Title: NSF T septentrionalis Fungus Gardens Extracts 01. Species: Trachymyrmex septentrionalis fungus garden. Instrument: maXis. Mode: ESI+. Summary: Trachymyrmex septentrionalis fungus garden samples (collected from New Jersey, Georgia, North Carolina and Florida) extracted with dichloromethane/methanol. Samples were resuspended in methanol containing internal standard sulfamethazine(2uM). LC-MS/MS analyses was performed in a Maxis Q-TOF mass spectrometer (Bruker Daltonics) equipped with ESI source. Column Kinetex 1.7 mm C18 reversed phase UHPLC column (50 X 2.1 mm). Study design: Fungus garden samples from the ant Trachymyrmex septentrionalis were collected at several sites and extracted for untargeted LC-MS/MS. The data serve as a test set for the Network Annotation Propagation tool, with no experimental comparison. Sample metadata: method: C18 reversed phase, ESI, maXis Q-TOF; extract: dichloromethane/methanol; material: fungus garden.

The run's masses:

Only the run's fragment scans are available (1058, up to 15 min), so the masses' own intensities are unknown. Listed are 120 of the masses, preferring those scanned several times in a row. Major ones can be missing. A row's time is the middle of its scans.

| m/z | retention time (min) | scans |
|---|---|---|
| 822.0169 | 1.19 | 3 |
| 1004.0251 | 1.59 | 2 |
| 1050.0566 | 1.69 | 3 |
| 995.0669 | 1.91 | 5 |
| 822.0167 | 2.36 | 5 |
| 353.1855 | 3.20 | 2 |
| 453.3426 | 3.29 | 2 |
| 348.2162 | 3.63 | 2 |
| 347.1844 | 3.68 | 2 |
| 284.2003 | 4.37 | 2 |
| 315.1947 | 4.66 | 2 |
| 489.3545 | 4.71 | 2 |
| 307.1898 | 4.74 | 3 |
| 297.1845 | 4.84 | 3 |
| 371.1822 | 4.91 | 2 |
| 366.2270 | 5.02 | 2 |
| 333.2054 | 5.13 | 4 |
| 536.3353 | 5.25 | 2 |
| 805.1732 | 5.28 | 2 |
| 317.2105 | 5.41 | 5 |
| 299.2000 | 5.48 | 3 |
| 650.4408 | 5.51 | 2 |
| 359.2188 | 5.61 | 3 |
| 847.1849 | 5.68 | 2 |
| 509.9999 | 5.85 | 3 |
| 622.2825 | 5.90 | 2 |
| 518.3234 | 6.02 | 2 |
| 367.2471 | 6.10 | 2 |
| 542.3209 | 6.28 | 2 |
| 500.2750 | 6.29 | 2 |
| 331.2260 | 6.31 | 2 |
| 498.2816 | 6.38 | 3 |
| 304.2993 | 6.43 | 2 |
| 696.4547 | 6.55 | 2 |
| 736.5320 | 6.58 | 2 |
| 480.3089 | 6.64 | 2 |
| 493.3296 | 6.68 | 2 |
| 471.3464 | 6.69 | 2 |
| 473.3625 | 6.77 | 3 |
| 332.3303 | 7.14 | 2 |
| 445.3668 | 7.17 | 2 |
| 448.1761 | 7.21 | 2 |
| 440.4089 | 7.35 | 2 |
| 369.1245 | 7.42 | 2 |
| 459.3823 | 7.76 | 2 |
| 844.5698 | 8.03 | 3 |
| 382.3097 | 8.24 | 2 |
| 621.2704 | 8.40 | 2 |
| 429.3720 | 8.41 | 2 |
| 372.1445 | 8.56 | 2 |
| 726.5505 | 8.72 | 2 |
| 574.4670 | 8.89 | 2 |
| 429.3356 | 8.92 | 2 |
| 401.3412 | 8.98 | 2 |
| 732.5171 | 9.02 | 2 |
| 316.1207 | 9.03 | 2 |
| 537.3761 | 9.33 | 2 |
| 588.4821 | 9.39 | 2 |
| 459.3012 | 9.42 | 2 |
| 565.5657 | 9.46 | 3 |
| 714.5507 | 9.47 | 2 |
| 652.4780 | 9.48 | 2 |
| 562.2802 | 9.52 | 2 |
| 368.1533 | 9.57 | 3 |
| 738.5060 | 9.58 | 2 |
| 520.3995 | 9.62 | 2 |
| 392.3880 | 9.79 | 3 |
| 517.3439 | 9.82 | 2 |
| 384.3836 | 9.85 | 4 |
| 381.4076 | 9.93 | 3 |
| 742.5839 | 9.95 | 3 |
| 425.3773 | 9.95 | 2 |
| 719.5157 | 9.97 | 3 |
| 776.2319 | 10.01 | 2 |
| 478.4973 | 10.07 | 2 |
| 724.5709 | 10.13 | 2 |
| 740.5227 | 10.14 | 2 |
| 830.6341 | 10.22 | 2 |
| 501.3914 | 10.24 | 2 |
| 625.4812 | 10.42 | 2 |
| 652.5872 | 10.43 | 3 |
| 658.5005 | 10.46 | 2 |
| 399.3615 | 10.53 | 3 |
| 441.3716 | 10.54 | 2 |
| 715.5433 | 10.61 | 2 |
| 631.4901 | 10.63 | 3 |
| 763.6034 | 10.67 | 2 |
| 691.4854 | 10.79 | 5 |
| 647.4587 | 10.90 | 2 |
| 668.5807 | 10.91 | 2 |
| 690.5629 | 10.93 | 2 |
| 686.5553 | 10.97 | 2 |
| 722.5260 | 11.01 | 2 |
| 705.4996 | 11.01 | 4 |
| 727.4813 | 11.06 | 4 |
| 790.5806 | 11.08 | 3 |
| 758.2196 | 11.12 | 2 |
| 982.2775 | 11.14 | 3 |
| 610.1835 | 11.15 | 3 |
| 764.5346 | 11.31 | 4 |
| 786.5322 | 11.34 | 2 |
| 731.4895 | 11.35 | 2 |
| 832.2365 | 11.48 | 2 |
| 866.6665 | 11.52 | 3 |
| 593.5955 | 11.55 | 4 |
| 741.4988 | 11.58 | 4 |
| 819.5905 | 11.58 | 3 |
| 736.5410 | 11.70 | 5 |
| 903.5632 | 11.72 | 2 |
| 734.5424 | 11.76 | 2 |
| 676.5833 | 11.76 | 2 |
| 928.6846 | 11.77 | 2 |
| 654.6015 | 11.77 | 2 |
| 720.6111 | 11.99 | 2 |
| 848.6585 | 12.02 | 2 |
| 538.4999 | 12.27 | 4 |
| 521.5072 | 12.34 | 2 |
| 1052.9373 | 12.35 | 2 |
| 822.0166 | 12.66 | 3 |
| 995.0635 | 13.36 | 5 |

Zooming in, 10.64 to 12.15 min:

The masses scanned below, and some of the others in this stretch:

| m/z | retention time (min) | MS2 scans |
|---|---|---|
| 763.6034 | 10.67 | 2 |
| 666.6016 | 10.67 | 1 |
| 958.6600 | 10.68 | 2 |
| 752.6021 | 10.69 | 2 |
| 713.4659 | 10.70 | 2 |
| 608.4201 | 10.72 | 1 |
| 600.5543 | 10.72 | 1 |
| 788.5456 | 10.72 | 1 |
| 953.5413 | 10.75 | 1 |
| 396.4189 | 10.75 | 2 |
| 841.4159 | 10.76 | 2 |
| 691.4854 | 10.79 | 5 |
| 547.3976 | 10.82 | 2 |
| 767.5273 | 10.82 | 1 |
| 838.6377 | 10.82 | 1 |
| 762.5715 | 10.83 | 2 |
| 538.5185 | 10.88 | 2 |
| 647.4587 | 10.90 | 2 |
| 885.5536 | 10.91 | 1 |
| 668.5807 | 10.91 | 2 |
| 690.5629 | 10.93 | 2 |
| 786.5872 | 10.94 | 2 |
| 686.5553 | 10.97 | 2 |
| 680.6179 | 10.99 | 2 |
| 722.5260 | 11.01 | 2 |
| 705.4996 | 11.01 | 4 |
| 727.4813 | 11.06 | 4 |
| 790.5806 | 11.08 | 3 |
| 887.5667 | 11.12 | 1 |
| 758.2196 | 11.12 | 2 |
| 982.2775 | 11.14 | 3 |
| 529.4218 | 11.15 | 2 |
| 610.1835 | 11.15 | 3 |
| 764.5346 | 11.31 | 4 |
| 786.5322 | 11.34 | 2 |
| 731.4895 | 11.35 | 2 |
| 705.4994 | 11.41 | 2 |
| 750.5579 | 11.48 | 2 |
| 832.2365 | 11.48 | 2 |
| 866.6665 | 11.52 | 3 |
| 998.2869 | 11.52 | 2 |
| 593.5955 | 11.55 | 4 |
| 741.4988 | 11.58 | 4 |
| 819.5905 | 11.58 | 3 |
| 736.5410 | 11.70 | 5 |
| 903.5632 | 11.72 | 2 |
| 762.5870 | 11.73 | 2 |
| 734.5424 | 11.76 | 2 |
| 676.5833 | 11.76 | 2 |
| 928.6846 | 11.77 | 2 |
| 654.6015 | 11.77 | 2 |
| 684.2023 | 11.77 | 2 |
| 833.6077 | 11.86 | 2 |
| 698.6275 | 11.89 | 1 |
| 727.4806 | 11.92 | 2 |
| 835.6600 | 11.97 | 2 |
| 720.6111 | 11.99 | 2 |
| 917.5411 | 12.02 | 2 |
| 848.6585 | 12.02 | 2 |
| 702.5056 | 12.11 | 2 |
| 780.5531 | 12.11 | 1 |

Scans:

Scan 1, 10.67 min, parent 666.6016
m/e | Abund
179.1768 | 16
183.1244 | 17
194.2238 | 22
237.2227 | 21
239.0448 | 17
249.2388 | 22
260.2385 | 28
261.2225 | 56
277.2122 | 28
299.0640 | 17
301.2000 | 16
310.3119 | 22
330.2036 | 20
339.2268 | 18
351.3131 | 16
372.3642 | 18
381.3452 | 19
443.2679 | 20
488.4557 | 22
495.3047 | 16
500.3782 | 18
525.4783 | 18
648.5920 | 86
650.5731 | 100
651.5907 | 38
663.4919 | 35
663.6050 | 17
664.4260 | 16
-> Ion formula probably C41H80NO5+.

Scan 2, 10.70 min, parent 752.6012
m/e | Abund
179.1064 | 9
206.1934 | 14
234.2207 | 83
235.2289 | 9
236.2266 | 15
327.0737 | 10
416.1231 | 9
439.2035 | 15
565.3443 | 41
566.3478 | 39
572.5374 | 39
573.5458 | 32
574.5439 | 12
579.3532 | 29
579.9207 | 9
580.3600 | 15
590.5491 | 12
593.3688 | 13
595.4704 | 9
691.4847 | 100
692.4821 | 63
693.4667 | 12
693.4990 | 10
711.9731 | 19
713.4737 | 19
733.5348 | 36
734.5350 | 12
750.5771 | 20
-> Ion formula probably C44H82NO8+. Much of the strong signal is not assigned to this ion.

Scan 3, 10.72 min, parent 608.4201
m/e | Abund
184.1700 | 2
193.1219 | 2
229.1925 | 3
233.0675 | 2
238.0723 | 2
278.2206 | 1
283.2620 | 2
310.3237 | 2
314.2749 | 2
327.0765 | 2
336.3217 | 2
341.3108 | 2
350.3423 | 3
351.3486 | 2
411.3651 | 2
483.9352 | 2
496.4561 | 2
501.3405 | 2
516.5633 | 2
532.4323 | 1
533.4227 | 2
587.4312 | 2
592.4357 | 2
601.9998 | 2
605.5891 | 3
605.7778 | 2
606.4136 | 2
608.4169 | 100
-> Ion formula probably C36H60NNaO3P+. Another ion of the same compound would help confirm this.

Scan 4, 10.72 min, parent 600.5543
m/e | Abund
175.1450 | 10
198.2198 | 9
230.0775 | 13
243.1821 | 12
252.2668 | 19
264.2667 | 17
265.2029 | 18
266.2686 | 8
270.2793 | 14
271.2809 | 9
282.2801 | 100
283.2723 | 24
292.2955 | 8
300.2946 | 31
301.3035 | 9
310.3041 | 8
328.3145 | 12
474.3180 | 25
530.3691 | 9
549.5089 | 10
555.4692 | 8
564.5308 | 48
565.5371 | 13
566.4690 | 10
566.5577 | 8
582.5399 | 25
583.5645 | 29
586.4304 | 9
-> Tentatively the lipid Cer 36:0;O4 (C36H73NO5, [M+H]+).

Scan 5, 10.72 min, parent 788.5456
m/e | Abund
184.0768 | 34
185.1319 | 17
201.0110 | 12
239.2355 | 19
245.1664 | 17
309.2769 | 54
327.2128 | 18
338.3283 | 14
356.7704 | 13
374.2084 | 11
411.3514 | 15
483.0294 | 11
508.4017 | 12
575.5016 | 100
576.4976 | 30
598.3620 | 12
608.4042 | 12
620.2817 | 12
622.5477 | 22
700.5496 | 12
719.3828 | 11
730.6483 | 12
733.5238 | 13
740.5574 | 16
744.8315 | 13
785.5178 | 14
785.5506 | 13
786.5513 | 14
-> Ion formula probably C42H79NO10P+. This scan alone may not settle the call.

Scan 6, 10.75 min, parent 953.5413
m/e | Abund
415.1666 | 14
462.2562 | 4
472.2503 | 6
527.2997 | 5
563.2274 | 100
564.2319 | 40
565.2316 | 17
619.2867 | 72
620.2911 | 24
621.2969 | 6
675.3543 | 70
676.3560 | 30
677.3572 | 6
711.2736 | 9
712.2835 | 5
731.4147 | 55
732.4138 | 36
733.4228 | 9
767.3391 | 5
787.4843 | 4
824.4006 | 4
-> Ion formula probably C56H74N4NaO8+. Another ion of the same compound would help confirm this. (p = 0.61).
Fragment ions:
- 462.2562 C22H37N3NaO6+
- 619.2867 C35H40N4NaO5+
- 732.4138 C47H55N3NaO3+
- 767.3391 C44H48N4NaO7+

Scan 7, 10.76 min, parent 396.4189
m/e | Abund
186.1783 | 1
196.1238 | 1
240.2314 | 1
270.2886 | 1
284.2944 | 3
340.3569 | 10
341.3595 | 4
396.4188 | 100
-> Likely formula C26H53NO ([M+H]+, ion C26H54NO+). (p = 0.94). Likely class: Fatty Acyls.
Fragment ions:
- 240.2314 C15H30NO+
- 284.2944 C18H38NO+
- 340.3569 C22H46NO+ (loss of C4H8)
- 396.4188 precursor
Possible structures for C26H53NO [M+H]+ (probability):
- 8% N,N-dibutyloctadecanamide, CCCCCCCCCCCCCCCCCC(=O)N(CCCC)CCCC
- 3% N,N-bis(2-methylpropyl)octadecanamide, CCCCCCCCCCCCCCCCCC(=O)N(CC(C)C)CC(C)C
- 89% none of these

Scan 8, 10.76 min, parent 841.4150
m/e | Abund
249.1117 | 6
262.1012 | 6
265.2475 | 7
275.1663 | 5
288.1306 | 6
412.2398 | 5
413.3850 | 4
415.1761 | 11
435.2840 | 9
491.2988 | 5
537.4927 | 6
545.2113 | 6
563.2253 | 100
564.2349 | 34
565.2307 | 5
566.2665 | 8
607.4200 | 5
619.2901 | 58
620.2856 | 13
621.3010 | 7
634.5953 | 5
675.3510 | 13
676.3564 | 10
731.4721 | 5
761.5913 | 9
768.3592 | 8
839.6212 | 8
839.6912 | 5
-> Tentatively CC(C)(C)c1cc(CCC(=O)OCC(COC(=O)CCc2ccc(O)cc2)(COC(=O)CCc2ccc(O)cc2)COC(=O)CCc2ccc(O)cc2)cc(C(C)(C)C)c1O (C49H60O12, [M+H]+). (p = 0.59). Likely class: Carboxylic acids and derivatives. This scan alone may not settle the call.
Fragment ions:
- 249.1117 C14H17O4+
- 415.1761 C23H27O7+
- 491.2988 C28H43O7+
- 563.2253 C32H35O9+
- 564.2349 C32H36O9+•
- 619.2901 C36H43O9+
- 675.3510 C40H51O9+
Possible structures for C49H60O12 [M+H]+ (probability):
- 59% CC(C)(C)c1cc(CCC(=O)OCC(COC(=O)CCc2ccc(O)cc2)(COC(=O)CCc2ccc(O)cc2)COC(=O)CCc2ccc(O)cc2)cc(C(C)(C)C)c1O
- 41% none of these

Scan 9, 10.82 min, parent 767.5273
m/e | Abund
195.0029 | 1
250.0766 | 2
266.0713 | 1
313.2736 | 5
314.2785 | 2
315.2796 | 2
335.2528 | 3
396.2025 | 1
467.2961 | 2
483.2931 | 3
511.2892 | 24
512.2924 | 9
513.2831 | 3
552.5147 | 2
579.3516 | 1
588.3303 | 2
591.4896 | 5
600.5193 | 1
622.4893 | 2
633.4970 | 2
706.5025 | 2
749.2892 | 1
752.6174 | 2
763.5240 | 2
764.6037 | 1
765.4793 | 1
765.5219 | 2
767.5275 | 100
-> Ion formula probably C41H76NaO11+. Another ion of the same compound would help confirm this. (p = 0.84).
Fragment ions:
- 313.2736 C19H37O3+
- 467.2961 C24H44NaO7+
- 511.2892 C25H44NaO9+
- 579.3516 C30H52NaO9+

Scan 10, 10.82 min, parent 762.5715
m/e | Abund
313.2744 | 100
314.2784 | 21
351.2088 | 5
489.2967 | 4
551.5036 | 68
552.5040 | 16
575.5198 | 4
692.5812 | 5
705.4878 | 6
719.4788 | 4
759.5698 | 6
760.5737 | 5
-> The ion is C41H80NO11+. (p = 0.93).
Fragment ions:
- 313.2744 C19H37O3+
- 351.2088 C27H27+
- 551.5036 C35H67O4+

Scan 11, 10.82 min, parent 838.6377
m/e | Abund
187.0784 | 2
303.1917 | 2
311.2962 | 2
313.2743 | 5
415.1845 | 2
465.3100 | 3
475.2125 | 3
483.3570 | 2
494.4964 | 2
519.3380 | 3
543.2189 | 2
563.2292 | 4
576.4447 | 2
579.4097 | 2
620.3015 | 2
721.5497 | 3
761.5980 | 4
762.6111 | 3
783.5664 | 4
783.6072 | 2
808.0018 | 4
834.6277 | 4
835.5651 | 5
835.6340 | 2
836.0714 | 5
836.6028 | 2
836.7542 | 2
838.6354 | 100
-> Ion formula probably C46H89NNaO10+. Another ion of the same compound would help confirm this.

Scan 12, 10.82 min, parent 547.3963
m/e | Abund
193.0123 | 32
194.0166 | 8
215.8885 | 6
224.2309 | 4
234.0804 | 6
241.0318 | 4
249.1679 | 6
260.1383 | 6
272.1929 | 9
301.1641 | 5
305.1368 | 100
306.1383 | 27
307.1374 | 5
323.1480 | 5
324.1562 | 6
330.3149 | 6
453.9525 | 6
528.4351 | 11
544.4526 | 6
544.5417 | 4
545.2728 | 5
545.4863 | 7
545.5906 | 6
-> Likely formula C33H54O6 ([M+H]+, ion C33H55O6+). This scan alone may not settle the call. (p = 0.91).
Fragment ions:
- 193.0123 C9H5O5+
- 301.1641 C15H25O6+
- 305.1368 C17H21O5+
- 323.1480 C17H23O6+
Possible structures for C33H54O6 [M+H]+ (probability):
- 39% Tris(2-ethylhexyl)trimellitate, CCCCC(CC)COC(=O)c1ccc(C(=O)OCC(CC)CCCC)c(C(=O)OCC(CC)CCCC)c1
- 28% trioctyl benzene-1,2,4-tricarboxylate, CCCCCCCCOC(=O)c1ccc(C(=O)OCCCCCCCC)c(C(=O)OCCCCCCCC)c1
- 3% trioctan-2-yl benzene-1,2,4-tricarboxylate, CCCCCCC(C)OC(=O)c1ccc(C(=O)OC(C)CCCCCC)c(C(=O)OC(C)CCCCCC)c1
- 30% none of these

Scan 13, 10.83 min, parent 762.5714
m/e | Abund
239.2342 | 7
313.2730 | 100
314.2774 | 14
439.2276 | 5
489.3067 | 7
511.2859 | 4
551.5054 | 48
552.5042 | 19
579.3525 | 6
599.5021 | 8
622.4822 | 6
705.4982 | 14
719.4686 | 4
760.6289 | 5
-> Ion formula probably C41H80NO11+. (p = 0.86).
Fragment ions:
- 313.2730 C19H37O3+
- 489.3067 C25H45O9+
- 599.5021 C39H67O4+

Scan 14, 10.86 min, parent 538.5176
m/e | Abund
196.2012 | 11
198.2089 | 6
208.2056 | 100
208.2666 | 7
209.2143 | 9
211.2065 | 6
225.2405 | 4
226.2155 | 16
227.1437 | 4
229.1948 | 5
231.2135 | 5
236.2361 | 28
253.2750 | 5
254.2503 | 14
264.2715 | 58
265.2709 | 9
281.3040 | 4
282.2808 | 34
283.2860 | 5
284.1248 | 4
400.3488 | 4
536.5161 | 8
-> Tentatively the lipid Cer 34:1;O2 (C34H67NO3, [M+H]+). (p = 0.69).
Fragment ions:
- 208.2056 C14H26N+
- 226.2155 C14H28NO+
- 229.1948 C17H25+
- 236.2361 C16H30N+

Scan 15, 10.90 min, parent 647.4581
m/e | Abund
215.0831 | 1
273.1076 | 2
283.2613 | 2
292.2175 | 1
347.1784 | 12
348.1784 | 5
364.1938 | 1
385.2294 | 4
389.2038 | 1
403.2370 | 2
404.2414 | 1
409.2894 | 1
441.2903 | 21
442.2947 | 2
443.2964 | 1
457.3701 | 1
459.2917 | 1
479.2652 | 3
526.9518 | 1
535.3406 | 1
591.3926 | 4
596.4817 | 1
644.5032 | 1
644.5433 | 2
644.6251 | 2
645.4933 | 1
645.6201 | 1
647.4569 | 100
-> Tentatively Irgafos 168, CC(C)(C)c1ccc(OP(Oc2ccc(C(C)(C)C)cc2C(C)(C)C)Oc2ccc(C(C)(C)C)cc2C(C)(C)C)c(C(C)(C)C)c1 (C42H63O3P, [M+H]+). (p = 0.54). Likely class: Benzene and substituted derivatives.
Fragment ions:
- 215.0831 C10H16O3P+
- 409.2894 C31H37+
- 647.4569 precursor
Possible structures for C42H63O3P [M+H]+ (probability):
- 54% Irgafos 168, CC(C)(C)c1ccc(OP(Oc2ccc(C(C)(C)C)cc2C(C)(C)C)Oc2ccc(C(C)(C)C)cc2C(C)(C)C)c(C(C)(C)C)c1
- 6% tris(2,6-ditert-butylphenyl) phosphite, CC(C)(C)c1cccc(C(C)(C)C)c1OP(Oc1c(C(C)(C)C)cccc1C(C)(C)C)Oc1c(C(C)(C)C)cccc1C(C)(C)C
- 4% CC(C)(C)C1=CC(C(C)(C)C)C(OP(Oc2ccc(C(C)(C)C)cc2C(C)(C)C)Oc2ccc(C(C)(C)C)cc2C(C)(C)C)=C=C1
- 36% none of these

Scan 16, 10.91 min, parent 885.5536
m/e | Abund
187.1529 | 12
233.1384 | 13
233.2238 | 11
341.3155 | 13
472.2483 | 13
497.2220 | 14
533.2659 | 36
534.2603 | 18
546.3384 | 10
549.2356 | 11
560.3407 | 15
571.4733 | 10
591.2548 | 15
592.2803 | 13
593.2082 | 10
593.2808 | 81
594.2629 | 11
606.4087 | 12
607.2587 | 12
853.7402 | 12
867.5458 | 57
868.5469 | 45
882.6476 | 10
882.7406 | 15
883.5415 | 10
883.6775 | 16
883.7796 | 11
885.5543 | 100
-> Ion formula probably C55H73N4O6+. This scan alone may not settle the call.

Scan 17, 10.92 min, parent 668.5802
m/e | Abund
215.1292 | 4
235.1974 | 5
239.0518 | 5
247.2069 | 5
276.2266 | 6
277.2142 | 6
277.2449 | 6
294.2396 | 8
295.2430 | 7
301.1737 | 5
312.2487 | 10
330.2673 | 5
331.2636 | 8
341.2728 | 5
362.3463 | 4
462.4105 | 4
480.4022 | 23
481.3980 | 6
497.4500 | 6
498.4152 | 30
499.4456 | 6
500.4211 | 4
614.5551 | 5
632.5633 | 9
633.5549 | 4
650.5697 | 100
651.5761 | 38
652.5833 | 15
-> Ion formula probably C40H78NO6+. (p = 0.59).
Fragment ions:
- 295.2430 C22H31+
- 331.2636 C22H35O2+
- 480.4022 C29H54NO4+
- 498.4152 C29H56NO5+
- 632.5633 C40H74NO4+ (loss of 2 H2O)
- 650.5697 C40H76NO5+ (loss of H2O)

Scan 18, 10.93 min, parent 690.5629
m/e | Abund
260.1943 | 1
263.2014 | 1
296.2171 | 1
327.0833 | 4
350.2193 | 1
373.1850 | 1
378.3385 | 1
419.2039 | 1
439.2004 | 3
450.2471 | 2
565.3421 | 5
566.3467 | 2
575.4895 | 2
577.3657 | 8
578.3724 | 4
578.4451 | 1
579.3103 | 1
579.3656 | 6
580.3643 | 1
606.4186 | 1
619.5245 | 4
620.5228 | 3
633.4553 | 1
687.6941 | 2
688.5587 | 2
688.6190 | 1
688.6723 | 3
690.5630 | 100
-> Ion formula probably C40H77NNaO6+. Another ion of the same compound would help confirm this.

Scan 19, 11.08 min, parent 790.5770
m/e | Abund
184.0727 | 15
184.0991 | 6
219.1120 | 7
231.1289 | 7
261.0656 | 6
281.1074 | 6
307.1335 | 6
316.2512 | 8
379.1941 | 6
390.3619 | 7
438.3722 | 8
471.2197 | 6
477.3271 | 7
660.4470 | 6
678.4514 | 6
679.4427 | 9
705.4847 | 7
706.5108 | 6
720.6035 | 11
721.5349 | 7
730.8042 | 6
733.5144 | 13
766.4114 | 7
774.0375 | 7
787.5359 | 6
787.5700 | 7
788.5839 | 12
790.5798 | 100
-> Lipid: PC O-38:7 (C46H80NO7P, [M+H]+).
Fragment ions:
- 184.0727 C5H15NO4P+
- 307.1335 C20H19O3+
- 678.4514 C38H65NO7P+
- 705.4847 C41H70O7P+ (loss of C5H11N)
- 706.5108 C45H71O4P+•
- 733.5144 C43H74O7P+ (loss of C3H7N)
- 790.5798 precursor

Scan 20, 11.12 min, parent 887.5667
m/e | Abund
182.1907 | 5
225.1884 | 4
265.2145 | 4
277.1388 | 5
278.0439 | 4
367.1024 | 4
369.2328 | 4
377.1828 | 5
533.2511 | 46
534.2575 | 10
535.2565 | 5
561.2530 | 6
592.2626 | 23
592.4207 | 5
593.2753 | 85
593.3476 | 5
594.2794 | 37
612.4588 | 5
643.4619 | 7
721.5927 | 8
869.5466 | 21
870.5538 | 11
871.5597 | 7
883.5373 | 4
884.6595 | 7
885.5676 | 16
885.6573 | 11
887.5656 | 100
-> Likely formula C55H74N4O6 ([M+H]+, ion C55H75N4O6+). (p = 0.92). Likely class: Tetrapyrroles and derivatives.
Fragment ions:
- 182.1907 C12H24N+
- 277.1388 C11H21N2O6+
- 367.1024 C18H15N4O5+
- 369.2328 C26H29N2+
- 533.2511 C30H35N3O6+•
- 534.2575 C30H36N3O6+
- 593.2753 C35H37N4O5+
- 593.3476 C37H45N4O3+
- 643.4619 C45H59N2O+
- 887.5656 precursor

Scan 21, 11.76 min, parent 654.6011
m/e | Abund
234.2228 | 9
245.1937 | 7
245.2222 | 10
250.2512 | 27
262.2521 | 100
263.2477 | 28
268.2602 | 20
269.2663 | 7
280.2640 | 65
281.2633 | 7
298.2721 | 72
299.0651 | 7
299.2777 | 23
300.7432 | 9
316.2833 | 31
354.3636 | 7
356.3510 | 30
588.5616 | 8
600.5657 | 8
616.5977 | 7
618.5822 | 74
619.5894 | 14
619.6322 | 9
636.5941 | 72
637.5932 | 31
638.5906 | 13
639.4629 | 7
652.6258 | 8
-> Likely formula C40H79NO5 ([M+H]+, ion C40H80NO5+). (p = 0.95). Likely class: Sphingolipids.
Fragment ions:
- 262.2521 C18H32N+
- 280.2640 C18H34NO+
- 316.2833 C18H38NO3+
- 356.3510 C22H46NO2+
- 618.5822 C40H76NO3+ (loss of 2 H2O)
- 636.5941 C40H78NO4+ (loss of H2O)

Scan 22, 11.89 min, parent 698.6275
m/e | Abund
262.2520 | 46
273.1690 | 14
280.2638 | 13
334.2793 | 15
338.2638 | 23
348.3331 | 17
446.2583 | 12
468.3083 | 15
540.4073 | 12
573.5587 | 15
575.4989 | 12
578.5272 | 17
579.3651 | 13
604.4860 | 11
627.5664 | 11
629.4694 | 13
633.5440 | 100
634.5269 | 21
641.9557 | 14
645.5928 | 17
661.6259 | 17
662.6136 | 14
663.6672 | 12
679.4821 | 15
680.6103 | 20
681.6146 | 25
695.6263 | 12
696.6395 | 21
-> Ion formula probably C42H84NO6+. Much of the strong signal is not assigned to this ion.

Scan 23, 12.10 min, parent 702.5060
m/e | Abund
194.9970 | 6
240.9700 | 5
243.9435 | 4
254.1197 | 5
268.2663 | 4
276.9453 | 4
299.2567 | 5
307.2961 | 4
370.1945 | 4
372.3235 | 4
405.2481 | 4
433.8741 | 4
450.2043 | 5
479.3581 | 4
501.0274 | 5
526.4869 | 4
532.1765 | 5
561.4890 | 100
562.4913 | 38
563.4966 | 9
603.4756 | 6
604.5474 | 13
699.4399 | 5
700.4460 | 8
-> Lipid: PE 33:2 (C38H72NO8P, [M+H]+).
Fragment ions:
- 299.2567 C18H35O3+
- 561.4890 C36H65O4+
- 603.4756 C34H68O6P+ (loss of C4H5NO2)

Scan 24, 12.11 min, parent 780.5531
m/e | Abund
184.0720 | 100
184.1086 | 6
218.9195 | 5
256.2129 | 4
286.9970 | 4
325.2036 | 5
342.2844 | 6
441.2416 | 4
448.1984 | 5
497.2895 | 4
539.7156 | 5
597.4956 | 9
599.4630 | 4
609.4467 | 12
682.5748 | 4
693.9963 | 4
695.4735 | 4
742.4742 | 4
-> [M+H]+ of PC 36:5, C44H78NO8P (rule-based lipid annotation).
Fragment ions:
- 184.1086 C6H19NO3P+
- 441.2416 C23H38O6P+
- 599.4630 C31H68O8P+
- 609.4467 C32H66O8P+
- 682.5748 C44H76NO4+ (loss of H3PO4)

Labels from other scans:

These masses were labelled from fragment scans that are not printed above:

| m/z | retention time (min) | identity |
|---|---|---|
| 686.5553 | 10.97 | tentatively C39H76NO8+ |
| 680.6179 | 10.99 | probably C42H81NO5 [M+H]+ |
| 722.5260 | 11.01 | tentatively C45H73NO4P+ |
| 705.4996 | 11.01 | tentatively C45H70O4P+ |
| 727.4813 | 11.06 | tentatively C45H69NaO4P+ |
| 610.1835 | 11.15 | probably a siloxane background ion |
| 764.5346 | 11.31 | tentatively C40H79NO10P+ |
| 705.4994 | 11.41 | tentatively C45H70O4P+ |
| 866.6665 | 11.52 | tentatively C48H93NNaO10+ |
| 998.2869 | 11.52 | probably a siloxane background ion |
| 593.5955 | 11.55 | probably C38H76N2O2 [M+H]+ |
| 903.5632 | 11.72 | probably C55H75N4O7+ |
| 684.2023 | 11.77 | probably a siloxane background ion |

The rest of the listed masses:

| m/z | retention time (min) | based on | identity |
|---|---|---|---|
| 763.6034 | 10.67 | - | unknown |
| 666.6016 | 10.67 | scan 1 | tentatively C41H80NO5+ |
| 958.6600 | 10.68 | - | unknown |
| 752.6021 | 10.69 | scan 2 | tentatively C44H82NO8+ (the spectrum may be mixed) |
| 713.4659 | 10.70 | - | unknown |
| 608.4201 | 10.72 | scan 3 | tentatively C36H60NNaO3P+ |
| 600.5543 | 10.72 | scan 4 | tentatively Cer 36:0;O4, C36H73NO5 [M+H]+ |
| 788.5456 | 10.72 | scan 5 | tentatively C42H79NO10P+ |
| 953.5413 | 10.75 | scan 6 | tentatively C56H74N4NaO8+ |
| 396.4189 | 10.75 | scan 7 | probably C26H53NO [M+H]+ |
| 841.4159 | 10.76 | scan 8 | tentatively CC(C)(C)c1cc(CCC(=O)OCC(COC(=O)CCc2ccc(O)cc2)(COC(=O)CCc2ccc(O)cc2)COC(=O)CCc2ccc(O)cc2)cc(C(C)(C)C)c1O, C49H60O12 [M+H]+, usually a lab contaminant |
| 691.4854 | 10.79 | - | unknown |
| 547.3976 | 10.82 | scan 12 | probably C33H54O6 [M+H]+ |
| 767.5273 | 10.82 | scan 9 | tentatively C41H76NaO11+ |
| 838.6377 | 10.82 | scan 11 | tentatively C46H89NNaO10+ |
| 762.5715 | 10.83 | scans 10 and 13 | C41H80NO11+ |
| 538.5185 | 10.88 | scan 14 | tentatively Cer 34:1;O2, C34H67NO3 [M+H]+ |
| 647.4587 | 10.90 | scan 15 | tentatively Irgafos 168, C42H63O3P [M+H]+, usually a lab contaminant |
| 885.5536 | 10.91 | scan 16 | tentatively C55H73N4O6+ |
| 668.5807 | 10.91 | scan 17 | tentatively C40H78NO6+ |
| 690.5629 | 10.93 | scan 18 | tentatively C40H77NNaO6+ |
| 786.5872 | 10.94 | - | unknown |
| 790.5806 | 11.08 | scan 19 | PC O-38:7, C46H80NO7P [M+H]+ |
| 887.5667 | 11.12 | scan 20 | probably C55H74N4O6 [M+H]+ |
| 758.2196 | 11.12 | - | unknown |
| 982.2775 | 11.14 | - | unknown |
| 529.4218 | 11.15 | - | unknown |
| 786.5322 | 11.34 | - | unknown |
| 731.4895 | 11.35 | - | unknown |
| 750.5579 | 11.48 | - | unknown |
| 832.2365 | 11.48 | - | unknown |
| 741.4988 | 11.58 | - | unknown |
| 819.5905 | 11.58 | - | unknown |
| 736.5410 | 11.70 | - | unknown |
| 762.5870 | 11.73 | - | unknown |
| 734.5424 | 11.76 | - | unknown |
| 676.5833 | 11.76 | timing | probably [M+Na]+ of the molecule that gives 654.6015 (C40H79NO5) |
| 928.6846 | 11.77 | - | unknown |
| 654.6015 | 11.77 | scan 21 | probably C40H79NO5 [M+H]+ |
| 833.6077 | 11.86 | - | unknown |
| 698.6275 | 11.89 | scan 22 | tentatively C42H84NO6+ (the spectrum may be mixed) |
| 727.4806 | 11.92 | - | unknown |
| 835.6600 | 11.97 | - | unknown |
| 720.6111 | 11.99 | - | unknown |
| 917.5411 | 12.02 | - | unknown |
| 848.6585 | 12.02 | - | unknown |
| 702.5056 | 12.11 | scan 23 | PE 33:2, C38H72NO8P [M+H]+ |
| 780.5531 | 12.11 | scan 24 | PC 36:5, C44H78NO8P [M+H]+ |

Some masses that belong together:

- At 11.77 min, 2 masses probably come from one molecule, C40H79NO5: 654.6015 [M+H]+ and 676.5833 [M+Na]+.